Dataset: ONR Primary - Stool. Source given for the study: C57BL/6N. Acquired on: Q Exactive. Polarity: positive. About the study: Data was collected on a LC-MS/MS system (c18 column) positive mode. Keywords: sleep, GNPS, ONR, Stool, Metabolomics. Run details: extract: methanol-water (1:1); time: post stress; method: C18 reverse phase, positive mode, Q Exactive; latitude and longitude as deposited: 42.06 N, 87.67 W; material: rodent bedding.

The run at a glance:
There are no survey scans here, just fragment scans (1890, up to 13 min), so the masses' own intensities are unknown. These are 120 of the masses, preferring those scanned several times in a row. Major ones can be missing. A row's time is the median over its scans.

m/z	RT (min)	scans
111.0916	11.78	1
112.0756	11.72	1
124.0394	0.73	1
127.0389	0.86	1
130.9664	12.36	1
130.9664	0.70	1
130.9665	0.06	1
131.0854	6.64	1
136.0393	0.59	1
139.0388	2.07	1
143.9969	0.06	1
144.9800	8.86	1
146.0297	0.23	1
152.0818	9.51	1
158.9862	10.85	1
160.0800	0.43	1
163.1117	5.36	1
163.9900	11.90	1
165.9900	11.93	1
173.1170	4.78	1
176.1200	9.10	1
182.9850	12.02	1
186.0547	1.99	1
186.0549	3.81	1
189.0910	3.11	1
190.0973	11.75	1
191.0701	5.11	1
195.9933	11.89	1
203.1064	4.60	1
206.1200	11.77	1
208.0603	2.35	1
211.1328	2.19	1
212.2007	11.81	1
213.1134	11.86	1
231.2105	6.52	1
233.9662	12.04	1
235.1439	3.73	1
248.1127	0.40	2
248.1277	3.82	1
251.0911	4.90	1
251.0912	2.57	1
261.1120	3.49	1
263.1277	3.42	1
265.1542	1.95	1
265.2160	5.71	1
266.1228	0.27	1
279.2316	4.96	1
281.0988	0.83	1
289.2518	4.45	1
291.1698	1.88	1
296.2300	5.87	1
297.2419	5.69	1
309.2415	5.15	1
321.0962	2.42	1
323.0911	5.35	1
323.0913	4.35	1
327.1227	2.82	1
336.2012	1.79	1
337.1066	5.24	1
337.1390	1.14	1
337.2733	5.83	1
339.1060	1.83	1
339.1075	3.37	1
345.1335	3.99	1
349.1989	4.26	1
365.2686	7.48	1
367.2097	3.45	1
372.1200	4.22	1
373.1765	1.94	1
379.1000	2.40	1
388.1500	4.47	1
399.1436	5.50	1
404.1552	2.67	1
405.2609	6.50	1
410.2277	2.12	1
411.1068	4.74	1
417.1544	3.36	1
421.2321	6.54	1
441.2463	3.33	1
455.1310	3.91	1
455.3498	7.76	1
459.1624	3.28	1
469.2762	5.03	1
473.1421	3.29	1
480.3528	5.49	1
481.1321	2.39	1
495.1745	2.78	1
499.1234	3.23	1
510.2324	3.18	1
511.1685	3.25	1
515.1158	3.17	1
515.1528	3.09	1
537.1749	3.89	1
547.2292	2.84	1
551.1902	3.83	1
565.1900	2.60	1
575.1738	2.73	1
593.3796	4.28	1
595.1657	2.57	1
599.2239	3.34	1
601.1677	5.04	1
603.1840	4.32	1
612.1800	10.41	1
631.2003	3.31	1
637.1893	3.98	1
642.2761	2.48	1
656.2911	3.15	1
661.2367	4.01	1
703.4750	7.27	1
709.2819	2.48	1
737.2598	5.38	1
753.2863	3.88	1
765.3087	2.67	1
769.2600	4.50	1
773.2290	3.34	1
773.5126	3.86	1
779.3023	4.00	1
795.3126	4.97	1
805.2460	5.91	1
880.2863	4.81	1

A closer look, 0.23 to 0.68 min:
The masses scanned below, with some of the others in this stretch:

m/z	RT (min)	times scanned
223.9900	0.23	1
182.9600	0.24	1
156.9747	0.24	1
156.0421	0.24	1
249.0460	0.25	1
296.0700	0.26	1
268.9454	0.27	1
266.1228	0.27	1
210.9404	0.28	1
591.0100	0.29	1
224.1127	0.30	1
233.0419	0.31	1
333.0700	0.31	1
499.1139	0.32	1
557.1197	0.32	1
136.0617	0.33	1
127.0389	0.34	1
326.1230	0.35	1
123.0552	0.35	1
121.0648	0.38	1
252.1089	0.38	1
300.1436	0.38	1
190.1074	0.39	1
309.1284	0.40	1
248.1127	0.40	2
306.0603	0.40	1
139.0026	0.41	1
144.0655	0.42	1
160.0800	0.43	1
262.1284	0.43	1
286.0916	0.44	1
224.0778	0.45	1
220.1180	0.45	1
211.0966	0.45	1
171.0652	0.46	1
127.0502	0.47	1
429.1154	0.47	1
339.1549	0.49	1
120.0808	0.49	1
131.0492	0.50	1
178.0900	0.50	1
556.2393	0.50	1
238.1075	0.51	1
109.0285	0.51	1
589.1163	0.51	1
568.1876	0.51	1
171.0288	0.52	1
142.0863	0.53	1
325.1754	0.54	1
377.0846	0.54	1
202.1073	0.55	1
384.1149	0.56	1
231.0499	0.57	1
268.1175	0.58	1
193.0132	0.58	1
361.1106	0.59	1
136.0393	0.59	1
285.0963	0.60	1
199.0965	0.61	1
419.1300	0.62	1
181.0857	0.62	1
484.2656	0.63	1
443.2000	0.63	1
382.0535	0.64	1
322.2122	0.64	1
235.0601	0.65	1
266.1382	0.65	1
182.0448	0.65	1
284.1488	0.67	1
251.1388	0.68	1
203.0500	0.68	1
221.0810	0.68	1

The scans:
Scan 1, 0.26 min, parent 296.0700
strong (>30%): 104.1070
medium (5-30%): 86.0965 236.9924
Fragments with one fitting formula: 86.0965 C5H12N+. Formula candidates: C12H14N3O4S+, score 0.86. The first would be C12H13N3O4S as [M+H]+. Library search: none.

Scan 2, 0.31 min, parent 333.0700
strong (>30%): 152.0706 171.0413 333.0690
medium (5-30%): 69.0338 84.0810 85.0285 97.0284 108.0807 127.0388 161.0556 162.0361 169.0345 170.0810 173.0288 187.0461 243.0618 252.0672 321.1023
Fragments with one fitting formula: 170.0810 C8H12NO3+, 152.0706 C8H10NO2+, 127.0388 C6H7O3+, 108.0807 C7H10N+, 97.0284 C5H5O2+, 85.0285 C4H5O2+, 84.0810 C5H10N+, 69.0338 C4H5O+. Formula: undetermined. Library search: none.

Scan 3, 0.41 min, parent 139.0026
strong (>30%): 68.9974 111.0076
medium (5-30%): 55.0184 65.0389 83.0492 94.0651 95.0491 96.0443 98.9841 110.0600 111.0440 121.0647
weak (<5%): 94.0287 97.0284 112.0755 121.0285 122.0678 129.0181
Composition C6H3O4+; not identified further. (p = 0.99).
Ranked candidates for C6H4O5 [M+H-H2O]+: 4-hydroxy-6-oxopyran-3-carboxylic acid, O=C(O)c1coc(=O)cc1O, p=12% | 2-hydroxy-6-oxopyran-4-carboxylic acid, O=C(O)c1cc(O)oc(=O)c1, p=9% | 4-hydroxy-6-oxopyran-2-carboxylic acid, O=C(O)c1cc(O)cc(=O)o1, p=8% | other, p=71%
Peak formulas, by exact mass: 111.0076 C5H3O3+ | 68.9974 C3HO2+ | 55.0184 C3H3O+

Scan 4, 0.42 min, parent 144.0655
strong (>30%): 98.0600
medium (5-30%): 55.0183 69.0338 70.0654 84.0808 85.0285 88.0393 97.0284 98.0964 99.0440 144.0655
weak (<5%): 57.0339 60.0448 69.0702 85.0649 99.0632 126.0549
Likely formula C6H9NO3 ([M+H]+, ion C6H10NO3+). (p = 0.70). Likely class: Carboxylic acids and derivatives.
Peak formulas, by exact mass: 144.0655 precursor | 126.0549 C6H8NO2+ | 99.0440 C5H7O2+ | 98.0600 C5H8NO+ | 97.0284 C5H5O2+ | 88.0393 C3H6NO2+ | 85.0649 C5H9O+ | 85.0285 C4H5O2+ | 70.0654 C4H8N+ | 69.0338 C4H5O+ | 55.0183 C3H3O+

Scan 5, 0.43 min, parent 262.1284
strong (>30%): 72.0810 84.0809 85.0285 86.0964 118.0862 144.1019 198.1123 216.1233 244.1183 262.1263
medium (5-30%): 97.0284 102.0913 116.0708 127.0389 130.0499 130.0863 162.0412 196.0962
CAR 4:1;O2, C11H19NO6, [M+H]+; acylcarnitine by its class-specific fragments.
Peak formulas, by exact mass: 262.1263 precursor | 244.1183 C11H18NO5+ | 216.1233 C10H18NO4+ | 198.1123 C10H16NO3+ | 196.0962 C10H14NO3+ | 144.1019 C7H14NO2+ | 130.0863 C6H12NO2+ | 130.0499 C5H8NO3+ | 127.0389 C6H7O3+ | 118.0862 C5H12NO2+ | 116.0708 C5H10NO2+ | 102.0913 C5H12NO+ | 97.0284 C5H5O2+ | 86.0964 C5H12N+ | 85.0285 C4H5O2+ | 84.0809 C5H10N+ | 72.0810 C4H10N+

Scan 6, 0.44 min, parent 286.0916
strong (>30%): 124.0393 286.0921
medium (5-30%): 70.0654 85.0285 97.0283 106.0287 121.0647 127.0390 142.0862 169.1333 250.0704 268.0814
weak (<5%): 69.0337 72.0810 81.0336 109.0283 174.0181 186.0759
Composition C12H16NO7+; not identified further. (p = 1.00).
Ranked candidates: Buchananine, O=C(OCC1OC(O)C(O)C(O)C1O)c1cccnc1 as [M+H]+, p=25% | O=CC(O)C(O)C(O)C(O)COC(=O)c1ccncc1 as [M+H]+, p=6% | O=CC(O)C(O)C(O)C(O)COC(=O)c1cccnc1 as [M+H]+, p=5% | N-Glucosylnicotinate, O=C(O)c1ccc[n+](C2OC(CO)C(O)C(O)C2O)c1 as [M]+, p=3% | other, p=61%
Peak formulas, by exact mass: 286.0921 precursor | 268.0814 C12H14NO6+ | 250.0704 C12H12NO5+ | 186.0759 C8H12NO4+ | 142.0862 C7H12NO2+ | 127.0390 C6H7O3+ | 124.0393 C6H6NO2+ | 121.0647 C8H9O+ | 109.0283 C6H5O2+ | 106.0287 C6H4NO+ | 97.0283 C5H5O2+ | 85.0285 C4H5O2+ | 81.0336 C5H5O+ | 70.0654 C4H8N+ | 69.0337 C4H5O+

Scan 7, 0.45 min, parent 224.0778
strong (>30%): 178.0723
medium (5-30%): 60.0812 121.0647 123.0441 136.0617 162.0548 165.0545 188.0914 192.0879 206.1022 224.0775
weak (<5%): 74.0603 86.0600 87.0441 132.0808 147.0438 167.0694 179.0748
Likely formula C8H9N5O3 ([M+H]+, ion C8H10N5O3+). (p = 0.90).
Ranked candidates for C8H9N5O3 [M+H]+: 2-[(6-oxo-1,7-dihydropurin-2-yl)amino]propanoic acid, CC(Nc1nc2nc[nH]c2c(=O)[nH]1)C(=O)O, p=15% | 3-(6-aminopurin-9-yl)-2-hydroxypropanoic acid, Nc1ncnc2c1ncn2CC(O)C(=O)O, p=4% | N2-Carboxyethyl-guanine, O=C(O)CCNc1nc2nc[nH]c2c(=O)[nH]1, p=4% | other, p=77%
Peak formulas, by exact mass: 224.0775 precursor | 178.0723 C7H8N5O+ | 136.0617 C5H6N5+ | 87.0441 C4H7O2+ | 86.0600 C4H8NO+

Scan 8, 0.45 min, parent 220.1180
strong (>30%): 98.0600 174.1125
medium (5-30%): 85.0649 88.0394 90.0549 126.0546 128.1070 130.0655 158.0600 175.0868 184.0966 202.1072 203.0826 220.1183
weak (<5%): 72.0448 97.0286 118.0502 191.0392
Likely formula C9H17NO5 ([M+H]+, ion C9H18NO5+). (p = 0.97).
Peak formulas, by exact mass: 220.1183 precursor | 202.1072 C9H16NO4+ | 184.0966 C9H14NO3+ | 174.1125 C8H16NO3+ | 130.0655 C9H8N+ | 128.1070 C7H14NO+ | 126.0546 C6H8NO2+ | 118.0502 C4H8NO3+ | 98.0600 C5H8NO+ | 97.0286 C5H5O2+ | 90.0549 C3H8NO2+ | 88.0394 C3H6NO2+ | 85.0649 C5H9O+ | 72.0448 C3H6NO+

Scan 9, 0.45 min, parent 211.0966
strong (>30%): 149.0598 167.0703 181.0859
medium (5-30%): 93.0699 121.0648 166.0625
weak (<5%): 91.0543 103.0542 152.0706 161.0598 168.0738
Composition C11H15O4+; not identified further. (p = 1.00).
Peak formulas, by exact mass: 181.0859 C10H13O3+ | 167.0703 C9H11O3+ | 161.0598 C10H9O2+ | 149.0598 C9H9O2+ | 121.0648 C8H9O+ | 93.0699 C7H9+

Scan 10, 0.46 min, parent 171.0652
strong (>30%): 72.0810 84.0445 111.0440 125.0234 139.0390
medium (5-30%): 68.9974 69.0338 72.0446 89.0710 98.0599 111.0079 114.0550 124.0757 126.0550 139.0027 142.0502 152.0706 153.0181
Precursor loses CH4O to 139.0390, C2H6O to 125.0234, C2H4O2 to 111.0440. Fragments with one fitting formula: 142.0502 C6H8NO3+, 139.0390 C7H7O3+, 126.0550 C6H8NO2+, 125.0234 C6H5O3+, 114.0550 C5H8NO2+, 111.0440 C6H7O2+, 111.0079 C5H3O3+, 98.0599 C5H8NO+, 89.0710 C3H9N2O+, 69.0338 C4H5O+. Formula: undetermined. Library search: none.

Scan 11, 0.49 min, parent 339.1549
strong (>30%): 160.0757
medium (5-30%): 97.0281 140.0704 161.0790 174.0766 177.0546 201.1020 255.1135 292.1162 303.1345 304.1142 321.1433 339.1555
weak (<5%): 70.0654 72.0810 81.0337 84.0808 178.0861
Likely formula C16H22N2O6 ([M+H]+, ion C16H23N2O6+). (p = 0.95).
Ranked candidates for C16H22N2O6 [M+H]+: Desoxyfructo-serotonin, O=C(CNCCc1c[nH]c2ccc(O)cc12)C(O)C(O)C(O)CO, p=19% | O=CC(NCCc1c[nH]c2ccc(O)cc12)C(O)C(O)C(O)CO (in silico), p=12% | Oc1ccc2[nH]cc(CCNCC3(O)OCC(O)C(O)C3O)c2c1, p=3% | other, p=66%
Peak formulas, by exact mass: 339.1555 precursor | 321.1433 C16H21N2O5+ | 303.1345 C16H19N2O4+ | 255.1135 C15H15N2O2+ | 201.1020 C12H13N2O+ | 178.0861 C10H12NO2+ | 177.0546 C10H9O3+ | 174.0766 C7H12NO4+ | 160.0757 C10H10NO+ | 140.0704 C7H10NO2+ | 97.0281 C5H5O2+ | 84.0808 C5H10N+ | 81.0337 C5H5O+ | 72.0810 C4H10N+ | 70.0654 C4H8N+

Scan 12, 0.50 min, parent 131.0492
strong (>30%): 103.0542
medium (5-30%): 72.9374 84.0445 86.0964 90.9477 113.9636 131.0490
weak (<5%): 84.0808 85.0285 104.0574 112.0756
Composition C9H7O+; not identified further. (p = 1.00).
Ranked candidates for C9H8O2 [M+H-H2O]+: Cinnamic acid, O=C(O)C=Cc1ccccc1, p=14% | other, p=86%
Peak formulas, by exact mass: 131.0490 precursor | 103.0542 C8H7+

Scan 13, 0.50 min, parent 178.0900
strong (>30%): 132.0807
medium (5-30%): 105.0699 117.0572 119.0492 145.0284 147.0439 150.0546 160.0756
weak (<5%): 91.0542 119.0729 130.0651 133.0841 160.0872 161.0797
Formula: undetermined. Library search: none.

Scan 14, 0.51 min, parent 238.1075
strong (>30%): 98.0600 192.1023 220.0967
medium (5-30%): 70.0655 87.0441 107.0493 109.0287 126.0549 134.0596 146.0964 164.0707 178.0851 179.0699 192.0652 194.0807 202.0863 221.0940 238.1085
Likely formula C12H15NO4 ([M+H]+, ion C12H16NO4+). (p = 0.96).
Ranked candidates for C12H15NO4 [M+H]+: O=C(O)CCCNCC(=O)c1ccc(O)cc1 (in silico), p=18% | other, p=82%
Peak formulas, by exact mass: 238.1085 precursor | 220.0967 C12H14NO3+ | 202.0863 C12H12NO2+ | 194.0807 C10H12NO3+ | 192.1023 C11H14NO2+ | 192.0652 C10H10NO3+ | 179.0699 C10H11O3+ | 164.0707 C9H10NO2+ | 146.0964 C10H12N+ | 134.0596 C8H8NO+ | 126.0549 C6H8NO2+ | 109.0287 C6H5O2+ | 107.0493 C7H7O+ | 98.0600 C5H8NO+ | 87.0441 C4H7O2+ | 70.0655 C4H8N+

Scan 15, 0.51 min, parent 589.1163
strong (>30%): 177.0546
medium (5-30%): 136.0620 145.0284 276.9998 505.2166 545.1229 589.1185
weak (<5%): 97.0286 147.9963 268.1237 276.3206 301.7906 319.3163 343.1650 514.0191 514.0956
Likely formula C22H30O16 ([M+K]+, ion C22H30KO16+). (p = 0.90). Likely class: Organooxygen compounds. Another ion of the same compound would help confirm this.
Peak formulas, by exact mass: 589.1185 precursor | 177.0546 C10H9O3+ | 145.0284 C9H5O2+

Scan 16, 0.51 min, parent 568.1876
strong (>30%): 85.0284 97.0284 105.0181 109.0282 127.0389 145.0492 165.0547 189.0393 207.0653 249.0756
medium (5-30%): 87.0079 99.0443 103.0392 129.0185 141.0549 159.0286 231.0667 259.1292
Comes out with scan 15, and together they fit one molecule, C22H30O16, as [M+K]+ there and [M+NH4]+ here. The ion is then C22H34NO16+.
Peak formulas, by exact mass: 249.0756 C13H13O5+ | 207.0653 C11H11O4+ | 189.0393 C7H9O6+ | 165.0547 C9H9O3+ | 159.0286 C6H7O5+ | 145.0492 C6H9O4+ | 141.0549 C7H9O3+ | 129.0185 C5H5O4+ | 127.0389 C6H7O3+ | 109.0282 C6H5O2+ | 105.0181 C3H5O4+ | 103.0392 C4H7O3+ | 99.0443 C5H7O2+ | 97.0284 C5H5O2+ | 87.0079 C3H3O3+ | 85.0284 C4H5O2+

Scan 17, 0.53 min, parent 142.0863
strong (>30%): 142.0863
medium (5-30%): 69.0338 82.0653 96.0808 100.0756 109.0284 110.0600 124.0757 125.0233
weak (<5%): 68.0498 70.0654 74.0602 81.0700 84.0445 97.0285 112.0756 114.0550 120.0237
Composition C7H12NO2+; not identified further. May be an in-source fragment. (p = 0.99).
Peak formulas, by exact mass: 142.0863 precursor | 124.0757 C7H10NO+ | 114.0550 C5H8NO2+ | 112.0756 C6H10NO+ | 110.0600 C6H8NO+ | 100.0756 C5H10NO+ | 97.0285 C5H5O2+ | 96.0808 C6H10N+ | 84.0445 C4H6NO+ | 82.0653 C5H8N+ | 81.0700 C6H9+ | 74.0602 C3H8NO+ | 70.0654 C4H8N+ | 69.0338 C4H5O+ | 68.0498 C4H6N+

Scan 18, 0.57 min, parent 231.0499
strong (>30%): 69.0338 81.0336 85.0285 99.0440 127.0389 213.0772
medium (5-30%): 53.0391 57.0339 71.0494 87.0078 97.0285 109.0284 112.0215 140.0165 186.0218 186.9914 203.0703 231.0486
Composition C9H11O7+; not identified further. (p = 0.99).
Peak formulas, by exact mass: 231.0486 precursor | 127.0389 C6H7O3+ | 109.0284 C6H5O2+ | 99.0440 C5H7O2+ | 97.0285 C5H5O2+ | 87.0078 C3H3O3+ | 85.0285 C4H5O2+ | 81.0336 C5H5O+ | 71.0494 C4H7O+ | 69.0338 C4H5O+ | 57.0339 C3H5O+ | 53.0391 C4H5+

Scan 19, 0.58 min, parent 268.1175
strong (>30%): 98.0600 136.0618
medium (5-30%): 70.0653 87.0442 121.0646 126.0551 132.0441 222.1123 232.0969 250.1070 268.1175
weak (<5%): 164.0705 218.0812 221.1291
Likely formula C13H17NO5 ([M+H]+, ion C13H18NO5+). (p = 0.94).
Ranked candidates for C13H17NO5 [M+H]+: COc1cc(C(=O)CNCCCC(=O)O)ccc1O (in silico), p=12% | other, p=88%
Peak formulas, by exact mass: 268.1175 precursor | 250.1070 C13H16NO4+ | 232.0969 C13H14NO3+ | 222.1123 C12H16NO3+ | 218.0812 C12H12NO3+ | 164.0705 C9H10NO2+ | 132.0441 C8H6NO+ | 126.0551 C6H8NO2+ | 121.0646 C8H9O+ | 98.0600 C5H8NO+ | 87.0442 C4H7O2+ | 70.0653 C4H8N+

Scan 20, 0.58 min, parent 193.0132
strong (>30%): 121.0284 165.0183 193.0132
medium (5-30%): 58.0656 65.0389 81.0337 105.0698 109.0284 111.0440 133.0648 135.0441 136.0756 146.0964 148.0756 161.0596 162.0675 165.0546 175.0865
Likely formula C9H4O5 ([M+H]+, ion C9H5O5+). (p = 0.76).
Ranked candidates for C9H4O5 [M+H]+: Trimellitic anhydride, O=C(O)c1ccc2c(c1)C(=O)OC2=O, p=10% | 3H-furo[3,4-f][1,2]benzodioxole-5,7-dione, O=C1OC(=O)c2cc3c(cc21)COO3, p=8% | 4-hydroxycyclohepta[c]furan-1,3,5-trione, O=C1OC(=O)c2c1cccc(=O)c2O, p=4% | 2-hydroxy-5,6-dioxo-1-benzofuran-3-carbaldehyde, O=Cc1c(O)oc2c1=CC(=O)C(=O)C=2, p=3% | other, p=75%
Peak formulas, by exact mass: 193.0132 precursor | 165.0183 C8H5O4+ | 121.0284 C7H5O2+ | 109.0284 C6H5O2+

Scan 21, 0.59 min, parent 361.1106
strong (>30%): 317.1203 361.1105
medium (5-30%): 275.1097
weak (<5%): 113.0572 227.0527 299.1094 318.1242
Likely formula C13H22O10 ([M+Na]+, ion C13H22NaO10+). (p = 0.98).
Peak formulas, by exact mass: 361.1105 precursor | 317.1203 C12H22NaO8+ | 299.1094 C12H20NaO7+ | 275.1097 C10H20NaO7+ | 227.0527 C8H12NaO6+

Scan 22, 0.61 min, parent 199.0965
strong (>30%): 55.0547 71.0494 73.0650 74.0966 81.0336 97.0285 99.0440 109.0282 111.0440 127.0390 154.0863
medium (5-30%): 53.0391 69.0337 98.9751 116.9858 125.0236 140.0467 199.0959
Precursor loses C6H10O4 to 53.0391. Fragments with one fitting formula: 154.0863 C8H12NO2+, 127.0390 C6H7O3+, 125.0236 C6H5O3+, 111.0440 C6H7O2+, 109.0282 C6H5O2+, 99.0440 C5H7O2+, 97.0285 C5H5O2+, 81.0336 C5H5O+, 73.0650 C4H9O+, 71.0494 C4H7O+, 69.0337 C4H5O+, 55.0547 C4H7+, 53.0391 C4H5+. Formula: undetermined. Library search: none.

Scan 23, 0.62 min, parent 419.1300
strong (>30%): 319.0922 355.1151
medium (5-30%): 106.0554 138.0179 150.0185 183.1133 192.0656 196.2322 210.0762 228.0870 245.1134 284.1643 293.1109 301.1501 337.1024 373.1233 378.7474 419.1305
Likely formula C16H22N2O11 ([M+H]+, ion C16H23N2O11+). (p = 0.72).
Peak formulas, by exact mass: 419.1305 precursor | 373.1233 C15H21N2O9+ | 337.1024 C15H17N2O7+ | 319.0922 C15H15N2O6+ | 245.1134 C10H17N2O5+ | 228.0870 C10H14NO5+ | 210.0762 C10H12NO4+ | 192.0656 C10H10NO3+ | 183.1133 C9H15N2O2+ | 150.0185 C7H4NO3+ | 138.0179 C6H4NO3+

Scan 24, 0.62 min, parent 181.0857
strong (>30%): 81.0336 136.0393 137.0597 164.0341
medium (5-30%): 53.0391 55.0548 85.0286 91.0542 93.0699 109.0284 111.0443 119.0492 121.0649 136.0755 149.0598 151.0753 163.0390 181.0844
Likely formula C10H12O3 ([M+H]+, ion C10H13O3+). (p = 0.76).
Ranked candidates for C10H12O3 [M+H]+: Coniferyl alcohol, COc1cc(C=CCO)ccc1O, p=18% | other, p=82%
Peak formulas, by exact mass: 181.0844 precursor | 151.0753 C9H11O2+ | 149.0598 C9H9O2+ | 137.0597 C8H9O2+ | 121.0649 C8H9O+ | 119.0492 C8H7O+ | 111.0443 C6H7O2+ | 109.0284 C6H5O2+ | 93.0699 C7H9+ | 91.0542 C7H7+ | 85.0286 C4H5O2+ | 81.0336 C5H5O+ | 55.0548 C4H7+ | 53.0391 C4H5+

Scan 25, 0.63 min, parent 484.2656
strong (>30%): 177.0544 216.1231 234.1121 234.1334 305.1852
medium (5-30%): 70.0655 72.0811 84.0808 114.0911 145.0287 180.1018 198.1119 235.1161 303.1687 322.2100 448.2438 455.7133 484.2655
Fragments with one fitting formula: 114.0911 C6H12NO+, 84.0808 C5H10N+, 72.0811 C4H10N+, 70.0655 C4H8N+. Often a marker: 84.0808 (lysine or pipecolate immonium); isomers are possible. Formula candidates: C23H38N3O8+, score 0.08. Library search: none.

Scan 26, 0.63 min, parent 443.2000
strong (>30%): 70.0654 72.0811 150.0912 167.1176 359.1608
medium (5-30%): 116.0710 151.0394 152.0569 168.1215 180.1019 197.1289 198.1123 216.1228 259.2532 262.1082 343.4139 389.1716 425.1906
Fragments with one fitting formula: 167.1176 C9H15N2O+, 150.0912 C9H12NO+, 116.0710 C5H10NO2+, 72.0811 C4H10N+, 70.0654 C4H8N+. Often a marker: 70.0654 (proline immonium); isomers are possible. Formula: undetermined. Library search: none.

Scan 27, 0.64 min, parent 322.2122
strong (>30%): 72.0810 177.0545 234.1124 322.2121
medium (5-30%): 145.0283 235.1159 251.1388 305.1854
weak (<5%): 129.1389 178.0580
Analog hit: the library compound | NCCCCNCCCNC(=O)C=Cc1ccccc1 | [M+H]+ | delta +46.0055 | +CH2O2. That gives C17H27N3O3 ([M+H]+).
Peak formulas, by exact mass: 322.2121 precursor | 305.1854 C17H25N2O3+ | 251.1388 C13H19N2O3+ | 234.1124 C13H16NO3+ | 177.0545 C10H9O3+ | 72.0810 C4H10N+

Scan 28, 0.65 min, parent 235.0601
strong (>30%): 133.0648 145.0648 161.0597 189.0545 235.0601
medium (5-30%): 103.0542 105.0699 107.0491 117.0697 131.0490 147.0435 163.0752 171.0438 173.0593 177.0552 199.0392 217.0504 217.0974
Likely formula C12H10O5 ([M+H]+, ion C12H11O5+). (p = 0.86).
Peak formulas, by exact mass: 235.0601 precursor | 217.0504 C12H9O4+ | 199.0392 C12H7O3+ | 189.0545 C11H9O3+ | 177.0552 C10H9O3+ | 173.0593 C11H9O2+ | 171.0438 C11H7O2+ | 163.0752 C10H11O2+ | 161.0597 C10H9O2+ | 147.0435 C9H7O2+ | 145.0648 C10H9O+ | 133.0648 C9H9O+ | 131.0490 C9H7O+ | 117.0697 C9H9+ | 107.0491 C7H7O+ | 105.0699 C8H9+ | 103.0542 C8H7+

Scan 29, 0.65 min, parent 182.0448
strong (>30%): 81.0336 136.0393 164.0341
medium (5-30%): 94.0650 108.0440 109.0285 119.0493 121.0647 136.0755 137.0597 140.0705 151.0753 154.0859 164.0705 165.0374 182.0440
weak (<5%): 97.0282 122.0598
Likely formula C8H7NO4 ([M+H]+, ion C8H8NO4+). (p = 0.95).
Ranked candidates for C8H7NO4 [M+H]+: O=C1Nc2ccc(O)cc2OC1O, p=10% | DIBOA, O=C1C(O)Oc2ccccc2N1O, p=4% | other, p=86%
Peak formulas, by exact mass: 182.0440 precursor | 164.0341 C8H6NO3+ | 136.0393 C7H6NO2+ | 109.0285 C6H5O2+ | 108.0440 C6H6NO+ | 97.0282 C5H5O2+ | 94.0650 C6H8N+ | 81.0336 C5H5O+

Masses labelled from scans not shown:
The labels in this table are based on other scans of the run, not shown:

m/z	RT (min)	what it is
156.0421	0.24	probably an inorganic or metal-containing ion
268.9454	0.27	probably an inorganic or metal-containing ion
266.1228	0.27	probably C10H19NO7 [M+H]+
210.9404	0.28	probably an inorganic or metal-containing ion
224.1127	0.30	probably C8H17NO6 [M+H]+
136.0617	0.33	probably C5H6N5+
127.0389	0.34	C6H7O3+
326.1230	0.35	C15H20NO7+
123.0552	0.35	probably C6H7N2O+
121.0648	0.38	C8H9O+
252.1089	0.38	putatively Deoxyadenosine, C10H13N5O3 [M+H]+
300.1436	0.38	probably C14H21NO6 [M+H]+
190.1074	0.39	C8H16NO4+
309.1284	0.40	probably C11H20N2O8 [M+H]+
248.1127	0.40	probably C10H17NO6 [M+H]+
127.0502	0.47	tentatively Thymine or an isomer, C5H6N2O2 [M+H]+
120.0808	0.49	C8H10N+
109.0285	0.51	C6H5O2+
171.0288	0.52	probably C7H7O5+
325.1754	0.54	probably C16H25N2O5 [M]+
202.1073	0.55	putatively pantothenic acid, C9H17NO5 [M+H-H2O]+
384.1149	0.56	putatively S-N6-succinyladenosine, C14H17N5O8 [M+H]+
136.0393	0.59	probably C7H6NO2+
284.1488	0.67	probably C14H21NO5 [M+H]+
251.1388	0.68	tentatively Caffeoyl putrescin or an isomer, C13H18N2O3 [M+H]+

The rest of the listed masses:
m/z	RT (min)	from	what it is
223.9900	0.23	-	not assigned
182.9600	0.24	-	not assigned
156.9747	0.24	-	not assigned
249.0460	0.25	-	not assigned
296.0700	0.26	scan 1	not assigned
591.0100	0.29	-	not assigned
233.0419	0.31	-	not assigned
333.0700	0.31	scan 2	not assigned
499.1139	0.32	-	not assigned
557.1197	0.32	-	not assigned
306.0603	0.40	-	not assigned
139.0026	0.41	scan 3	C6H3O4+
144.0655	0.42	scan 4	probably C6H9NO3 [M+H]+
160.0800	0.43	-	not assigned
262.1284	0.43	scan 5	CAR 4:1;O2, C11H19NO6 [M+H]+
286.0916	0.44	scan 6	C12H16NO7+
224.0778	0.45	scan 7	probably C8H9N5O3 [M+H]+
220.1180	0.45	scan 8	probably C9H17NO5 [M+H]+
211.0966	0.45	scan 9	C11H15O4+
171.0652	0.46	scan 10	not assigned
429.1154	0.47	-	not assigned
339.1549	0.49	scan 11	probably C16H22N2O6 [M+H]+
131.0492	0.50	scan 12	C9H7O+
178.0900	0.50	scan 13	not assigned
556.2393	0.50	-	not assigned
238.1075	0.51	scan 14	probably C12H15NO4 [M+H]+
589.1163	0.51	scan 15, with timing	probably [M+K]+ of the molecule that gives 568.1876 (C22H30O16)
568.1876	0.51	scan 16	probably C22H30O16 [M+NH4]+
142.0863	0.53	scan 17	C7H12NO2+
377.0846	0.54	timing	probably [M+K]+ of the molecule that gives 361.1106 (C13H22O10)
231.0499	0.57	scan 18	C9H11O7+
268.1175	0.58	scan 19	probably C13H17NO5 [M+H]+
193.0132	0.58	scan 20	probably C9H4O5 [M+H]+
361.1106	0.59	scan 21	probably C13H22O10 [M+Na]+
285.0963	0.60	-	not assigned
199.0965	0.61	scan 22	not assigned
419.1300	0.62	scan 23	probably C16H22N2O11 [M+H]+
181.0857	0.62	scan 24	probably C10H12O3 [M+H]+
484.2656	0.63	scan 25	not assigned
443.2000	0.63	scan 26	not assigned
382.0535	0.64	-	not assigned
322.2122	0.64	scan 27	probably C17H27N3O3 [M+H]+
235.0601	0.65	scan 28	probably C12H10O5 [M+H]+
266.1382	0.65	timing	probably [M+H-H2O]+ of the molecule that gives 284.1488 (C14H21NO5)
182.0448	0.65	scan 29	probably C8H7NO4 [M+H]+
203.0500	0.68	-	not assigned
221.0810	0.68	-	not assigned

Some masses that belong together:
- At 0.51 min, 2 masses probably come from one molecule, C22H30O16: 568.1876 [M+NH4]+ and 589.1163 [M+K]+.
- At 0.59 min, 2 masses probably come from one molecule, C13H22O10: 361.1106 [M+Na]+ and 377.0846 [M+K]+.
- At 0.67 min, 2 masses probably come from one molecule, C14H21NO5: 284.1488 [M+H]+ and 266.1382 [M+H-H2O]+.